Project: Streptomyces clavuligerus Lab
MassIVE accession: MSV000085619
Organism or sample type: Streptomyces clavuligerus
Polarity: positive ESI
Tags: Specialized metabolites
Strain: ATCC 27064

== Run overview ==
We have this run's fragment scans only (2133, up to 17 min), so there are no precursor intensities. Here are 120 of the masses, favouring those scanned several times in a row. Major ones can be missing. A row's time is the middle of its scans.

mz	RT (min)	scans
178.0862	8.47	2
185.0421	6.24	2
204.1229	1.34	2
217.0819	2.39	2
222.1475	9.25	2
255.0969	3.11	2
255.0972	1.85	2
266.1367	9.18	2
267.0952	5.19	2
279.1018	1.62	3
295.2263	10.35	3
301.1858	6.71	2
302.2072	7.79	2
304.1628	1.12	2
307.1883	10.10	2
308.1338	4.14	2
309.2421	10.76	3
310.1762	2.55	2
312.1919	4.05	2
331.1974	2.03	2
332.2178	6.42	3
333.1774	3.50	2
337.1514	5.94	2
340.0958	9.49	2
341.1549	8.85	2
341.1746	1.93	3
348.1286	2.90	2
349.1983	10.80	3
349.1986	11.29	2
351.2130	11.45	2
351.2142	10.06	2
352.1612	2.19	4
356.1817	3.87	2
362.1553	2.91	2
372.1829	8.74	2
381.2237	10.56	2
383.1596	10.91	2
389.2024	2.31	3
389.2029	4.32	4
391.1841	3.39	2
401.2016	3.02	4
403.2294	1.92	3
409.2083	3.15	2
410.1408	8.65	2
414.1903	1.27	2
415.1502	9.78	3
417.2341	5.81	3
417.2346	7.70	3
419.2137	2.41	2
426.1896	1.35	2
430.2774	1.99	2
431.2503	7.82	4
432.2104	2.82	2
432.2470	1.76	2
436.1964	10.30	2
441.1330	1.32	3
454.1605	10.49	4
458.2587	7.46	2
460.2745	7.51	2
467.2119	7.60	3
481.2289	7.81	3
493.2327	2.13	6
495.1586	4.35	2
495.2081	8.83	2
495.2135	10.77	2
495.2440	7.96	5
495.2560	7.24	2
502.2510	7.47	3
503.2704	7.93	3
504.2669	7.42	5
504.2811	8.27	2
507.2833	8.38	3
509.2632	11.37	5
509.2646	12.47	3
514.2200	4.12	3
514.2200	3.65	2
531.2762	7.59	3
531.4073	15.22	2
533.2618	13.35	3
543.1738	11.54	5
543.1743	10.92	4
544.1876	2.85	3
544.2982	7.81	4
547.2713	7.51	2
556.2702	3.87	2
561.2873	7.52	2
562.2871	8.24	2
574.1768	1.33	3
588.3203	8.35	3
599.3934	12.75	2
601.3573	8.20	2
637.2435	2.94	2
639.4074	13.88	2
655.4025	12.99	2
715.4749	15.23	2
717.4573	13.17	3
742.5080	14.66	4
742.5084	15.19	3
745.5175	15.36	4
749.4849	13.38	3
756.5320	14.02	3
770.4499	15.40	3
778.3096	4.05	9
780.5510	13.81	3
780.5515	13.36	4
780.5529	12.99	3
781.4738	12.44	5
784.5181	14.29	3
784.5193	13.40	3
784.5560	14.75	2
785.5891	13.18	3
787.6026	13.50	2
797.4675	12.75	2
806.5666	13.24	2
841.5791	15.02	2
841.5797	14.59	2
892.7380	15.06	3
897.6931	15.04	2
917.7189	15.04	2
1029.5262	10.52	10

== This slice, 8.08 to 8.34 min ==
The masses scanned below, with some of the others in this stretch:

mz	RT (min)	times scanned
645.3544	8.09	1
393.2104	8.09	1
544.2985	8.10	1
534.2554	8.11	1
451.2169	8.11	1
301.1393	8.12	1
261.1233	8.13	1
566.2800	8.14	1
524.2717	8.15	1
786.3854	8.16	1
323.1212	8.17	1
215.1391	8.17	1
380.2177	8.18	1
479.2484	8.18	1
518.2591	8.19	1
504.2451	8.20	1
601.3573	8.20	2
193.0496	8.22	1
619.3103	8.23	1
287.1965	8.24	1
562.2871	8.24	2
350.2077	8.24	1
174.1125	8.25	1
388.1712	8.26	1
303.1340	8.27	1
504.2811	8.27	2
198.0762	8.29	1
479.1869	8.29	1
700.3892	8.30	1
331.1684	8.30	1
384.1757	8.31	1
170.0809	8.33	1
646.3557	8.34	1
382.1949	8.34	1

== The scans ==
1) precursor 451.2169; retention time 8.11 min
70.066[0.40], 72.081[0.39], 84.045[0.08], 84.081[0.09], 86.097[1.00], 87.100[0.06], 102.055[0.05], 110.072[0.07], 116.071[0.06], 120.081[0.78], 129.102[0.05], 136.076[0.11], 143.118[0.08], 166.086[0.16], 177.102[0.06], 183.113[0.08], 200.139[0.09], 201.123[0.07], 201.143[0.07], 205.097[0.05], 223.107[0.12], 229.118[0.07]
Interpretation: Ion C21H31N4O7+, likely [M+H]+ of C21H30N4O7; structure open. Confidence 0.93. Class: Polypeptides.
Ranked candidates for C21H30N4O7 [M+H]+:
CCC(C)C(NC(=O)C(CC(=O)O)NC(=O)CNC(=O)C(N)Cc1ccccc1)C(=O)O (in silico) (0.12)
CC(C)CC(NC(=O)C(CC(=O)O)NC(=O)CNC(=O)C(N)Cc1ccccc1)C(=O)O (in silico) (0.03)
something else (0.85)
Annotated peaks:
70.066 C4H8N+
72.081 C4H10N+
84.045 C4H6NO+
84.081 C5H10N+
86.097 C5H12N+
102.055 C4H8NO2+
110.072 C5H8N3+
116.071 C5H10NO2+
120.081 C8H10N+
129.102 C6H13N2O+
136.076 C8H10NO+
143.118 C7H15N2O+
166.086 C9H12NO2+
177.102 C10H13N2O+
183.113 C9H15N2O2+
200.139 C9H18N3O2+
201.123 C9H17N2O3+
205.097 C11H13N2O2+
223.107 C11H15N2O3+
229.118 C10H17N2O4+

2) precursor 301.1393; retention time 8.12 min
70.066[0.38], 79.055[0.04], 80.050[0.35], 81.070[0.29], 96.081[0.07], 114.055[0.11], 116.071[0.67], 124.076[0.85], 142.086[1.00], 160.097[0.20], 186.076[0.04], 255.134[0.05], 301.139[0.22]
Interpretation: Ion C13H21N2O6+, likely [M+H]+ of C13H20N2O6; structure open. Confidence 0.91.
Annotated peaks:
70.066 C4H8N+
80.050 C5H6N+
81.070 C6H9+
96.081 C6H10N+
114.055 C5H8NO2+
116.071 C5H10NO2+
124.076 C7H10NO+
142.086 C7H12NO2+
160.097 C7H14NO3+
186.076 C8H12NO4+
255.134 C12H19N2O4+
301.139 C13H21N2O6+ (precursor)

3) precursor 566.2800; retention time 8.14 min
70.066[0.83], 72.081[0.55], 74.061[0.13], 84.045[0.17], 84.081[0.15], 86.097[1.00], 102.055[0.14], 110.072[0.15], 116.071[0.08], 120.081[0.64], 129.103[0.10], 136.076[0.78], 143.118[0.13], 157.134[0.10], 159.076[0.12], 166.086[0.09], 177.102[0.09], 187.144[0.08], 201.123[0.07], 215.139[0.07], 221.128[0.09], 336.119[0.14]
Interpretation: Ion C26H40N5O9+, likely [M+H]+ of C26H39N5O9; structure open. Confidence 0.90.
Annotated peaks:
70.066 C4H8N+
72.081 C4H10N+
74.061 C3H8NO+
84.045 C4H6NO+
84.081 C5H10N+
86.097 C5H12N+
102.055 C4H8NO2+
110.072 C5H8N3+
116.071 C5H10NO2+
120.081 C8H10N+
129.103 C6H13N2O+
136.076 C8H10NO+
143.118 C7H15N2O+
157.134 C8H17N2O+
159.076 C6H11N2O3+
166.086 C9H12NO2+
177.102 C10H13N2O+
187.144 C9H19N2O2+
215.139 C10H19N2O3+
221.128 C12H17N2O2+
336.119 C15H18N3O6+

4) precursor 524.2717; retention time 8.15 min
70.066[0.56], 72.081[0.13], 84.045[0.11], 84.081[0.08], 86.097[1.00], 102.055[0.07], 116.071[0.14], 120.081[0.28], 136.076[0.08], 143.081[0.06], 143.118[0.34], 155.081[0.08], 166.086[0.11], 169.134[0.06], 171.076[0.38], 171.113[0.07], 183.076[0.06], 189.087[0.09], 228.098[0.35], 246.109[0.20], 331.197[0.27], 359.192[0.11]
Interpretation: Ion C24H38N5O8+, likely [M+H]+ of C24H37N5O8; structure open. Confidence 0.99.
Annotated peaks:
70.066 C4H8N+
72.081 C4H10N+
84.045 C4H6NO+
84.081 C5H10N+
86.097 C5H12N+
102.055 C4H8NO2+
116.071 C5H10NO2+
120.081 C8H10N+
136.076 C8H10NO+
143.081 C6H11N2O2+
143.118 C7H15N2O+
155.081 C7H11N2O2+
166.086 C9H12NO2+
169.134 C9H17N2O+
171.076 C7H11N2O3+
171.113 C8H15N2O2+
183.076 C8H11N2O3+
189.087 C7H13N2O4+
228.098 C9H14N3O4+
246.109 C9H16N3O5+
331.197 C14H27N4O5+

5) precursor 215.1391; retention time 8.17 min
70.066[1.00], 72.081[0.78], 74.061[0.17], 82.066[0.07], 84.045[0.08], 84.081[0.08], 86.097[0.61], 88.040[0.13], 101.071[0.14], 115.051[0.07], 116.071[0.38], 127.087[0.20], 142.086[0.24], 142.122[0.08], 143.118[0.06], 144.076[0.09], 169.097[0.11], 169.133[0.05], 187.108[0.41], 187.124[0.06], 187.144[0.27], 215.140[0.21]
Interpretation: Ion C10H19N2O3+, likely [M+H]+ of C10H18N2O3; structure open. Confidence 0.89. Class: Carboxylic acids and derivatives.
Ranked candidates for C10H18N2O3 [M+H]+:
H-Pro-Val-OH, CC(C)C(NC(=O)C1CCCN1)C(=O)O (0.11)
something else (0.89)
Annotated peaks:
70.066 C4H8N+
72.081 C4H10N+
74.061 C3H8NO+
82.066 C5H8N+
84.045 C4H6NO+
84.081 C5H10N+
86.097 C5H12N+
88.040 C3H6NO2+
101.071 C4H9N2O+
115.051 C4H7N2O2+
116.071 C5H10NO2+
127.087 C6H11N2O+
142.086 C7H12NO2+
142.122 C8H16NO+
143.118 C7H15N2O+
169.097 C8H13N2O2+
169.133 C9H17N2O+
187.108 C8H15N2O3+
187.144 C9H19N2O2+
215.140 C10H19N2O3+ (precursor)

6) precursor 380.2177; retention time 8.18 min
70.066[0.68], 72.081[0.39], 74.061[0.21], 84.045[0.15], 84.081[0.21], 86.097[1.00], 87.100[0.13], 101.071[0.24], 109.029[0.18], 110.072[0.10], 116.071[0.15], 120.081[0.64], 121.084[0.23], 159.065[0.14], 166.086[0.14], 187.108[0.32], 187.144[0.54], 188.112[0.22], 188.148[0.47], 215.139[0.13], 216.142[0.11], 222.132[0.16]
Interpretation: Tentatively Thr-Ile-Phe, CCC(C)C(NC(=O)C(N)C(C)O)C(=O)NC(Cc1ccccc1)C(=O)O or a related isomer (C19H29N3O5, [M+H]+). Confidence 0.52. Class: Polypeptides.
Ranked candidates for C19H29N3O5 [M+H]+:
Thr-Ile-Phe, CCC(C)C(NC(=O)C(N)C(C)O)C(=O)NC(Cc1ccccc1)C(=O)O (0.13)
Ile-Thr-Phe, CCC(C)C(N)C(=O)NC(C(=O)NC(Cc1ccccc1)C(=O)O)C(C)O (0.03)
something else (0.84)
Annotated peaks:
70.066 C4H8N+
72.081 C4H10N+
74.061 C3H8NO+
84.045 C4H6NO+
84.081 C5H10N+
86.097 C5H12N+
101.071 C4H9N2O+
109.029 C6H5O2+
110.072 C5H8N3+
116.071 C5H10NO2+
120.081 C8H10N+
159.065 C7H11O4+
166.086 C9H12NO2+
187.108 C8H15N2O3+
187.144 C9H19N2O2+
215.139 C10H19N2O3+

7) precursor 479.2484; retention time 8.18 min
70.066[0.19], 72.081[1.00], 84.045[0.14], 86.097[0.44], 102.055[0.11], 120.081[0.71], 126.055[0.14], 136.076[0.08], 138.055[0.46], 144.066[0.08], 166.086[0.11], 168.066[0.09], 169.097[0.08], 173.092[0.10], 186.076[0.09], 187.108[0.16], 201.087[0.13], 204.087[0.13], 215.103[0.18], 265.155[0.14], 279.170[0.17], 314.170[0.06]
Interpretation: By mass alone: 173.092 C7H13N2O3+, 169.097 C8H13N2O2+, 168.066 C8H10NO3+, 144.066 C6H10NO3+, 138.055 C7H8NO2+, 136.076 C8H10NO+, 126.055 C6H8NO2+, 120.081 C8H10N+, 102.055 C4H8NO2+, 86.097 C5H12N+, 84.045 C4H6NO+. Possible markers: 120.081 (phenylalanine immonium), 86.097 (leucine or isoleucine immonium).

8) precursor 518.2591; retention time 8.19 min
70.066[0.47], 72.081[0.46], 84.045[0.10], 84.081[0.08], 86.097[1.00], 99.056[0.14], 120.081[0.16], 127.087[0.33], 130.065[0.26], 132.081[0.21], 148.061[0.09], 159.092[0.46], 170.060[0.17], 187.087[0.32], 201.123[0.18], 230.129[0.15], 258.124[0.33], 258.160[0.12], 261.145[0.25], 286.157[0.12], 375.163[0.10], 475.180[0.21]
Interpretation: Best ion formula, uncertain: C24H40NO11+. This spectrum alone may not be enough to confirm it. Confidence 0.69.
Annotated peaks:
170.060 C11H8NO+

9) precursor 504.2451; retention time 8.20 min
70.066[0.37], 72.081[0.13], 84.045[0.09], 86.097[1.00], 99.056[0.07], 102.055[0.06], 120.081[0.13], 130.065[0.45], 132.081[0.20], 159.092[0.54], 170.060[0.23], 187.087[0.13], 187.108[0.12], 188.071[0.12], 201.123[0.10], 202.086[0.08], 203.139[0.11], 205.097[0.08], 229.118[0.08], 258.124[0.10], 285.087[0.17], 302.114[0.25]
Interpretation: Ion C24H34N5O7+, likely [M+H]+ of C24H33N5O7; structure open. Confidence 0.76.
Annotated peaks:
70.066 C4H8N+
72.081 C4H10N+
84.045 C4H6NO+
86.097 C5H12N+
99.056 C4H7N2O+
102.055 C4H8NO2+
120.081 C8H10N+
130.065 C9H8N+
132.081 C9H10N+
159.092 C10H11N2+
170.060 C11H8NO+
187.087 C11H11N2O+
187.108 C8H15N2O3+
188.071 C11H10NO2+
201.123 C9H17N2O3+
202.086 C12H12NO2+
203.139 C9H19N2O3+
205.097 C11H13N2O2+
229.118 C10H17N2O4+
258.124 C14H16N3O2+
285.087 C15H13N2O4+
302.114 C15H16N3O4+

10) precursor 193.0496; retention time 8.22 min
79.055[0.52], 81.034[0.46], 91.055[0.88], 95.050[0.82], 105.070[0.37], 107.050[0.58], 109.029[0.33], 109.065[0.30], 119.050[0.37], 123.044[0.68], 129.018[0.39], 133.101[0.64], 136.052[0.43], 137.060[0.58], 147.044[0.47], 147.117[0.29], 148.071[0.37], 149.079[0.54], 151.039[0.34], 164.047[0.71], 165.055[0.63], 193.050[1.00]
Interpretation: Composition C10H9O4+; not identified further. Confidence 1.00.
Annotated peaks:
79.055 C6H7+
81.034 C5H5O+
91.055 C7H7+
95.050 C6H7O+
105.070 C8H9+
107.050 C7H7O+
109.029 C6H5O2+
109.065 C7H9O+
119.050 C8H7O+
123.044 C7H7O2+
129.018 C5H5O4+
136.052 C8H8O2+•
137.060 C8H9O2+
147.044 C9H7O2+
151.039 C8H7O3+
164.047 C9H8O3+•
165.055 C9H9O3+
193.050 C10H9O4+ (precursor)

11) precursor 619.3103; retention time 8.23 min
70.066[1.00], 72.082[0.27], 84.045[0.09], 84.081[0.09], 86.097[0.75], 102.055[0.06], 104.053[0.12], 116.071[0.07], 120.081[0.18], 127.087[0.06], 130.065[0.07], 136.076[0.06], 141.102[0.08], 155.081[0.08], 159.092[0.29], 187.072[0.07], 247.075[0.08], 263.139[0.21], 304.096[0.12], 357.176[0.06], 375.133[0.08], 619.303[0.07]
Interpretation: Best ion formula, uncertain: C29H43N6O9+. This spectrum alone may not be enough to confirm it. Confidence 0.59.
Annotated peaks:
70.066 C4H8N+
72.082 C4H10N+
84.045 C4H6NO+
84.081 C5H10N+
86.097 C5H12N+
102.055 C4H8NO2+
116.071 C5H10NO2+
120.081 C8H10N+
127.087 C6H11N2O+
130.065 C9H8N+
136.076 C8H10NO+
141.102 C7H13N2O+
155.081 C7H11N2O2+
159.092 C10H11N2+
187.072 C7H11N2O4+
263.139 C14H19N2O3+
304.096 C17H12N4O2+•
619.303 C29H43N6O9+ (precursor)

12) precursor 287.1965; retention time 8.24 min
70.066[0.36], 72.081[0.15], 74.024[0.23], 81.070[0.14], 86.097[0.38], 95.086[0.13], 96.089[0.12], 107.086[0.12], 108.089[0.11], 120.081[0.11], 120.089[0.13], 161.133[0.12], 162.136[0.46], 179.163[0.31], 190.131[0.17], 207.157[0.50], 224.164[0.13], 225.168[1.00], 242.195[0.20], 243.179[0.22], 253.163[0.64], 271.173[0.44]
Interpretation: Best ion formula, uncertain: C14H27N2O4+. This ion alone may not settle the call.

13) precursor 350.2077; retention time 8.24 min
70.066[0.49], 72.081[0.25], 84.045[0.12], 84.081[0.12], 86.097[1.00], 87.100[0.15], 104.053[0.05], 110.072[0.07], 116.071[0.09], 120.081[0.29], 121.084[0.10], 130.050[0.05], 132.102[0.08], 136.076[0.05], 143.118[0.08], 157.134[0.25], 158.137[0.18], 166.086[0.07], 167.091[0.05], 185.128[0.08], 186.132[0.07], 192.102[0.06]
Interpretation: Ion C18H28N3O4+, likely [M+H]+ of C18H27N3O4; structure open. Confidence 0.94. Class: Polypeptides.
Ranked candidates for C18H27N3O4 [M+H]+:
Leu-Ala-Phe, CC(C)CC(N)C(=O)NC(C)C(=O)NC(Cc1ccccc1)C(=O)O (0.08)
Ala-Ile-Phe, CCC(C)C(NC(=O)C(C)N)C(=O)NC(Cc1ccccc1)C(=O)O (0.04)
something else (0.88)
Annotated peaks:
70.066 C4H8N+
72.081 C4H10N+
84.045 C4H6NO+
84.081 C5H10N+
86.097 C5H12N+
110.072 C5H8N3+
116.071 C5H10NO2+
120.081 C8H10N+
130.050 C5H8NO3+
132.102 C6H14NO2+
136.076 C8H10NO+
143.118 C7H15N2O+
157.134 C8H17N2O+
166.086 C9H12NO2+
185.128 C9H17N2O2+
192.102 C11H14NO2+

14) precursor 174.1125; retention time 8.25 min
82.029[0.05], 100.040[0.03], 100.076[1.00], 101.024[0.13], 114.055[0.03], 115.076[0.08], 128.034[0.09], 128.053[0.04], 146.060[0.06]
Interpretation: Ion C8H16NO3+, likely [M+H]+ of C8H15NO3; structure open. Confidence 0.94.
Annotated peaks:
82.029 C4H4NO+
100.076 C5H10NO+
101.024 C4H5O3+
115.076 C6H11O2+

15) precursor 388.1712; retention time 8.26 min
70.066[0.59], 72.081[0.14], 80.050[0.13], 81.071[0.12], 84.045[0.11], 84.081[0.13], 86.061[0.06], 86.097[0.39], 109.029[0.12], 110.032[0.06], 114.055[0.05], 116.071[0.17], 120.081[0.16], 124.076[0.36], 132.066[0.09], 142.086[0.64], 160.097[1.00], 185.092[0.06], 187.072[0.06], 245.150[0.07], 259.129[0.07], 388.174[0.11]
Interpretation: By mass alone: 160.097 C7H14NO3+, 142.086 C7H12NO2+, 132.066 C5H10NO3+, 124.076 C7H10NO+, 120.081 C8H10N+, 116.071 C5H10NO2+, 114.055 C5H8NO2+, 109.029 C6H5O2+, 86.097 C5H12N+, 86.061 C4H8NO+, 84.081 C5H10N+, 84.045 C4H6NO+, 81.071 C6H9+, 80.050 C5H6N+. Possible markers: 120.081 (phenylalanine immonium), 86.097 (leucine or isoleucine immonium).

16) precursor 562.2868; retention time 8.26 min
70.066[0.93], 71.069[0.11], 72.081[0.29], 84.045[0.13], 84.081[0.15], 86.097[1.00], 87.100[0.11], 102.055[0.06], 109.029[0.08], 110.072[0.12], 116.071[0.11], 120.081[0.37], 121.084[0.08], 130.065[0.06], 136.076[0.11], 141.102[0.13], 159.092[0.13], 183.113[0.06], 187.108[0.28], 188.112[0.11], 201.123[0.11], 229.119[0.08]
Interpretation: By mass alone: 159.092 C10H11N2+, 141.102 C7H13N2O+, 136.076 C8H10NO+, 130.065 C9H8N+, 120.081 C8H10N+, 116.071 C5H10NO2+, 110.072 C5H8N3+, 109.029 C6H5O2+, 102.055 C4H8NO2+, 86.097 C5H12N+, 84.081 C5H10N+, 84.045 C4H6NO+. Possible markers: 120.081 (phenylalanine immonium), 86.097 (leucine or isoleucine immonium).

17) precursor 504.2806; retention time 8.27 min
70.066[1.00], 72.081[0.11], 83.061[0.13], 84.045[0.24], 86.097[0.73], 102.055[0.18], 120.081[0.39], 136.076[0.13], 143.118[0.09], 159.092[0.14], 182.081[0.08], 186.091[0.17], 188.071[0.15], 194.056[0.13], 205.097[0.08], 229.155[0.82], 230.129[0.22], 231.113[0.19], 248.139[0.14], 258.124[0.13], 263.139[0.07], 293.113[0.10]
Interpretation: Ion C25H38N5O6+, likely [M+H]+ of C25H37N5O6; structure open. Confidence 0.99.
Annotated peaks:
70.066 C4H8N+
72.081 C4H10N+
83.061 C4H7N2+
84.045 C4H6NO+
86.097 C5H12N+
102.055 C4H8NO2+
120.081 C8H10N+
136.076 C8H10NO+
143.118 C7H15N2O+
159.092 C10H11N2+
182.081 C9H12NO3+
186.091 C12H12NO+
188.071 C11H10NO2+
194.056 C8H8N3O3+
205.097 C11H13N2O2+
229.155 C11H21N2O3+
230.129 C13H16N3O+
231.113 C13H15N2O2+
248.139 C13H18N3O2+
258.124 C14H16N3O2+
263.139 C14H19N2O3+
293.113 C14H17N2O5+

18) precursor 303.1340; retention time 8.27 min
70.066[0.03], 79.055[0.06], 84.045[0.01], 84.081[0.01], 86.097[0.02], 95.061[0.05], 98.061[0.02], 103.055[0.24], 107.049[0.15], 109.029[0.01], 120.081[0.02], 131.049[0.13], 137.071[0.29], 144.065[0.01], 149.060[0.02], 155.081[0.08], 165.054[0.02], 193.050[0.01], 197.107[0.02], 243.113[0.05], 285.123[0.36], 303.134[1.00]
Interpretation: Ion C16H19N2O4+, likely [M+H]+ of C16H18N2O4; structure open. Confidence 0.81.
Annotated peaks:
70.066 C4H8N+
79.055 C6H7+
86.097 C5H12N+
95.061 C5H7N2+
98.061 C5H8NO+
103.055 C8H7+
107.049 C7H7O+
120.081 C8H10N+
131.049 C9H7O+
137.071 C7H9N2O+
149.060 C9H9O2+
155.081 C7H11N2O2+
165.054 C9H9O3+
197.107 C13H13N2+
243.113 C14H15N2O2+
285.123 C16H17N2O3+
303.134 C16H19N2O4+ (precursor)

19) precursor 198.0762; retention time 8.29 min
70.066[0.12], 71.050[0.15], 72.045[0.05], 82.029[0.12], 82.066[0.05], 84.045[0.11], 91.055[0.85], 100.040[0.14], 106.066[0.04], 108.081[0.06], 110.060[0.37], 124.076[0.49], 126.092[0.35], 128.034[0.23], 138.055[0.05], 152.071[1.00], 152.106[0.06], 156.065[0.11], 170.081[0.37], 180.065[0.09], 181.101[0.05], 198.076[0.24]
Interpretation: Ion C9H12NO4+, likely [M+H]+ of C9H11NO4; structure open. Confidence 0.72.
Annotated peaks:
70.066 C4H8N+
71.050 C4H7O+
72.045 C3H6NO+
82.029 C4H4NO+
82.066 C5H8N+
84.045 C4H6NO+
91.055 C7H7+
100.040 C4H6NO2+
106.066 C7H8N+
108.081 C7H10N+
110.060 C6H8NO+
124.076 C7H10NO+
126.092 C7H12NO+
128.034 C5H6NO3+
138.055 C7H8NO2+
152.071 C8H10NO2+
156.065 C7H10NO3+
170.081 C8H12NO3+
180.065 C9H10NO3+
198.076 C9H12NO4+ (precursor)

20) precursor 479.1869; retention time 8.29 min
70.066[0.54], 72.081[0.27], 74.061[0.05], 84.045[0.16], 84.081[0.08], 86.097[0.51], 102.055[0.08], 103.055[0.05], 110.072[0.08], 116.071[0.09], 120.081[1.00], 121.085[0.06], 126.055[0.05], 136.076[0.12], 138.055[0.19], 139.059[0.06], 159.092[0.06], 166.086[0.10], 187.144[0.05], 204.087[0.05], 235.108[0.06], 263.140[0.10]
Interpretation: Tentatively (NAG)(NAM)-None, CC(=O)NC1C(OC2C(CO)OC(O)C(NC(C)=O)C2OC(C)C(=O)O)OC(CO)C(O)C1O or a related isomer (C19H32N2O13, [M+H-H2O]+). This spectrum alone may not be enough to confirm it. Confidence 0.53.
Ranked candidates:
(NAG)(NAM)-None, CC(=O)NC1C(OC2C(CO)OC(O)C(NC(C)=O)C2OC(C)C(=O)O)OC(CO)C(O)C1O as [M+H-H2O]+ (0.10)
(NAG)(anNAM)-None, CC(=O)NC1C(OC2C3COC(O3)C(NC(C)=O)C2OC(C)C(=O)O)OC(CO)C(O)C1O as [M+H]+ (0.03)
something else (0.87)
Annotated peaks:
70.066 C4H8N+
72.081 C4H10N+
74.061 C3H8NO+
84.045 C4H6NO+
84.081 C5H10N+
86.097 C5H12N+
102.055 C4H8NO2+
103.055 C8H7+
116.071 C5H10NO2+
120.081 C8H10N+
126.055 C6H8NO2+
136.076 C8H10NO+
138.055 C7H8NO2+
159.092 C10H11N2+
166.086 C9H12NO2+
187.144 C9H19N2O2+
204.087 C8H14NO5+
235.108 C12H15N2O3+
263.140 C14H19N2O3+

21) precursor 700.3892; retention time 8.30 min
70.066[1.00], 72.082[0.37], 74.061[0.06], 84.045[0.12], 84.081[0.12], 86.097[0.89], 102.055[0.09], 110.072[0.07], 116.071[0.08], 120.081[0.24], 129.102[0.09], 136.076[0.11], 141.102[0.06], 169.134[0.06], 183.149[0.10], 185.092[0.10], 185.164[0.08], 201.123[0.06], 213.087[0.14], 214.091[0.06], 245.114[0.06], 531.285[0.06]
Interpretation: By mass alone: 169.134 C9H17N2O+, 141.102 C7H13N2O+, 136.076 C8H10NO+, 129.102 C6H13N2O+, 120.081 C8H10N+, 116.071 C5H10NO2+, 110.072 C5H8N3+, 102.055 C4H8NO2+, 86.097 C5H12N+, 84.081 C5H10N+, 84.045 C4H6NO+, 74.061 C3H8NO+. Possible markers: 120.081 (phenylalanine immonium), 86.097 (leucine or isoleucine immonium).

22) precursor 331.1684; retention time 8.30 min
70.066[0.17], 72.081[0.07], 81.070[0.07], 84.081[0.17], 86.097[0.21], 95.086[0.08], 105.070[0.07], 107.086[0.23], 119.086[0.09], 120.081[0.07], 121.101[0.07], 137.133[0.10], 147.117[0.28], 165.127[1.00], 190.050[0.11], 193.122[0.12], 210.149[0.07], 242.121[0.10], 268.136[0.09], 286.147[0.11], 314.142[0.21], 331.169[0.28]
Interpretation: Composition C15H27N2O4S+; not identified further. Confidence 0.99.
Annotated peaks:
70.066 C4H8N+
72.081 C4H10N+
81.070 C6H9+
84.081 C5H10N+
86.097 C5H12N+
95.086 C7H11+
105.070 C8H9+
107.086 C8H11+
119.086 C9H11+
120.081 C8H10N+
121.101 C9H13+
137.133 C10H17+
147.117 C11H15+
165.127 C11H17O+
193.122 C12H17O2+
210.149 C12H20NO2+
242.121 C12H20NO2S+
268.136 C14H22NO2S+
286.147 C14H24NO3S+
314.142 C15H24NO4S+
331.169 C15H27N2O4S+ (precursor)

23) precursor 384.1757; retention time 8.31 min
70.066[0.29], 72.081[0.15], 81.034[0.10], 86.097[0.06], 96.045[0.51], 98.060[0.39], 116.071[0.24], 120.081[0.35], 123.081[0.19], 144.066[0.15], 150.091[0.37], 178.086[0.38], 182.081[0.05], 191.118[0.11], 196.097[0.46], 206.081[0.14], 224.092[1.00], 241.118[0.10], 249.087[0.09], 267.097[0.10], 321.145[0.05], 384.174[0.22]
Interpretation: Tentative formulas, best first: C17H26N3O7+, score 0.72. If right, neutral C17H25N3O7, [M+H]+. Assuming C17H26N3O7+: peaks explained: 321.145 C16H21N2O5+, 267.097 C12H15N2O5+, 241.118 C11H17N2O4+, 224.092 C11H14NO4+, 206.081 C11H12NO3+, 196.097 C10H14NO3+, 191.118 C11H15N2O+, 182.081 C9H12NO3+, 178.086 C10H12NO2+, 150.091 C9H12NO+, 144.066 C6H10NO3+, 123.081 C8H11O+, 120.081 C8H10N+, 116.071 C5H10NO2+, 98.060 C5H8NO+, 96.045 C5H6NO+, 86.097 C5H12N+, 81.034 C5H5O+, 72.081 C4H10N+, 70.066 C4H8N+.

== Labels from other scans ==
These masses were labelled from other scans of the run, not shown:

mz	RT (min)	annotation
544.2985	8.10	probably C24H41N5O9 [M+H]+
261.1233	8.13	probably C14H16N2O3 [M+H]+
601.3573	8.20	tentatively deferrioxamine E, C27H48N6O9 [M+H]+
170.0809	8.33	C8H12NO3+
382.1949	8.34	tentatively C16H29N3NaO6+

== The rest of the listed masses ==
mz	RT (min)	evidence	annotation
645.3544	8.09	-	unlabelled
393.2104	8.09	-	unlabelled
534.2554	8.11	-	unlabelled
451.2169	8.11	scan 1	probably C21H30N4O7 [M+H]+
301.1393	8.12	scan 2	probably C13H20N2O6 [M+H]+
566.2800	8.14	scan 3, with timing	probably C26H39N5O9 [M+H]+, though it may just be [M+Na]+ of the molecule that gives 544.2985 (C24H41N5O9)
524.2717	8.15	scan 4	probably C24H37N5O8 [M+H]+
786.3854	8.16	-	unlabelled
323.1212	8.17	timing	probably [M+Na]+ of the molecule that gives 301.1393 (C13H20N2O6)
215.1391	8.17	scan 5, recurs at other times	probably C10H18N2O3 [M+H]+ (perhaps background, or a peak's tail)
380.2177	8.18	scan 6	tentatively Thr-Ile-Phe or an isomer, C19H29N3O5 [M+H]+
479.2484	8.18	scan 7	unlabelled
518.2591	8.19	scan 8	tentatively C24H40NO11+
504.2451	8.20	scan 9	probably C24H33N5O7 [M+H]+
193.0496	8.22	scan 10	C10H9O4+
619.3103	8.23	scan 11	tentatively C29H43N6O9+
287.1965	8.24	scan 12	tentatively C14H27N2O4+
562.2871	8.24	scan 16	unlabelled
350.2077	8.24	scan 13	probably C18H27N3O4 [M+H]+
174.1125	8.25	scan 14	probably C8H15NO3 [M+H]+
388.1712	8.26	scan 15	unlabelled
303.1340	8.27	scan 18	probably C16H18N2O4 [M+H]+
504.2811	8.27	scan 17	probably C25H37N5O6 [M+H]+
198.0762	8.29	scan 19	probably C9H11NO4 [M+H]+
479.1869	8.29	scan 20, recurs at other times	tentatively (NAG)(NAM)-None or an isomer, C19H32N2O13 [M+H-H2O]+ (perhaps background, or a peak's tail)
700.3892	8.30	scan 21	unlabelled
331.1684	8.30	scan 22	C15H27N2O4S+
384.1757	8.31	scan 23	unlabelled
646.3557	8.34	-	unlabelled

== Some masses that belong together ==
- At 8.12 min, 2 masses probably come from one molecule, C13H20N2O6: 301.1393 [M+H]+ and 323.1212 [M+Na]+.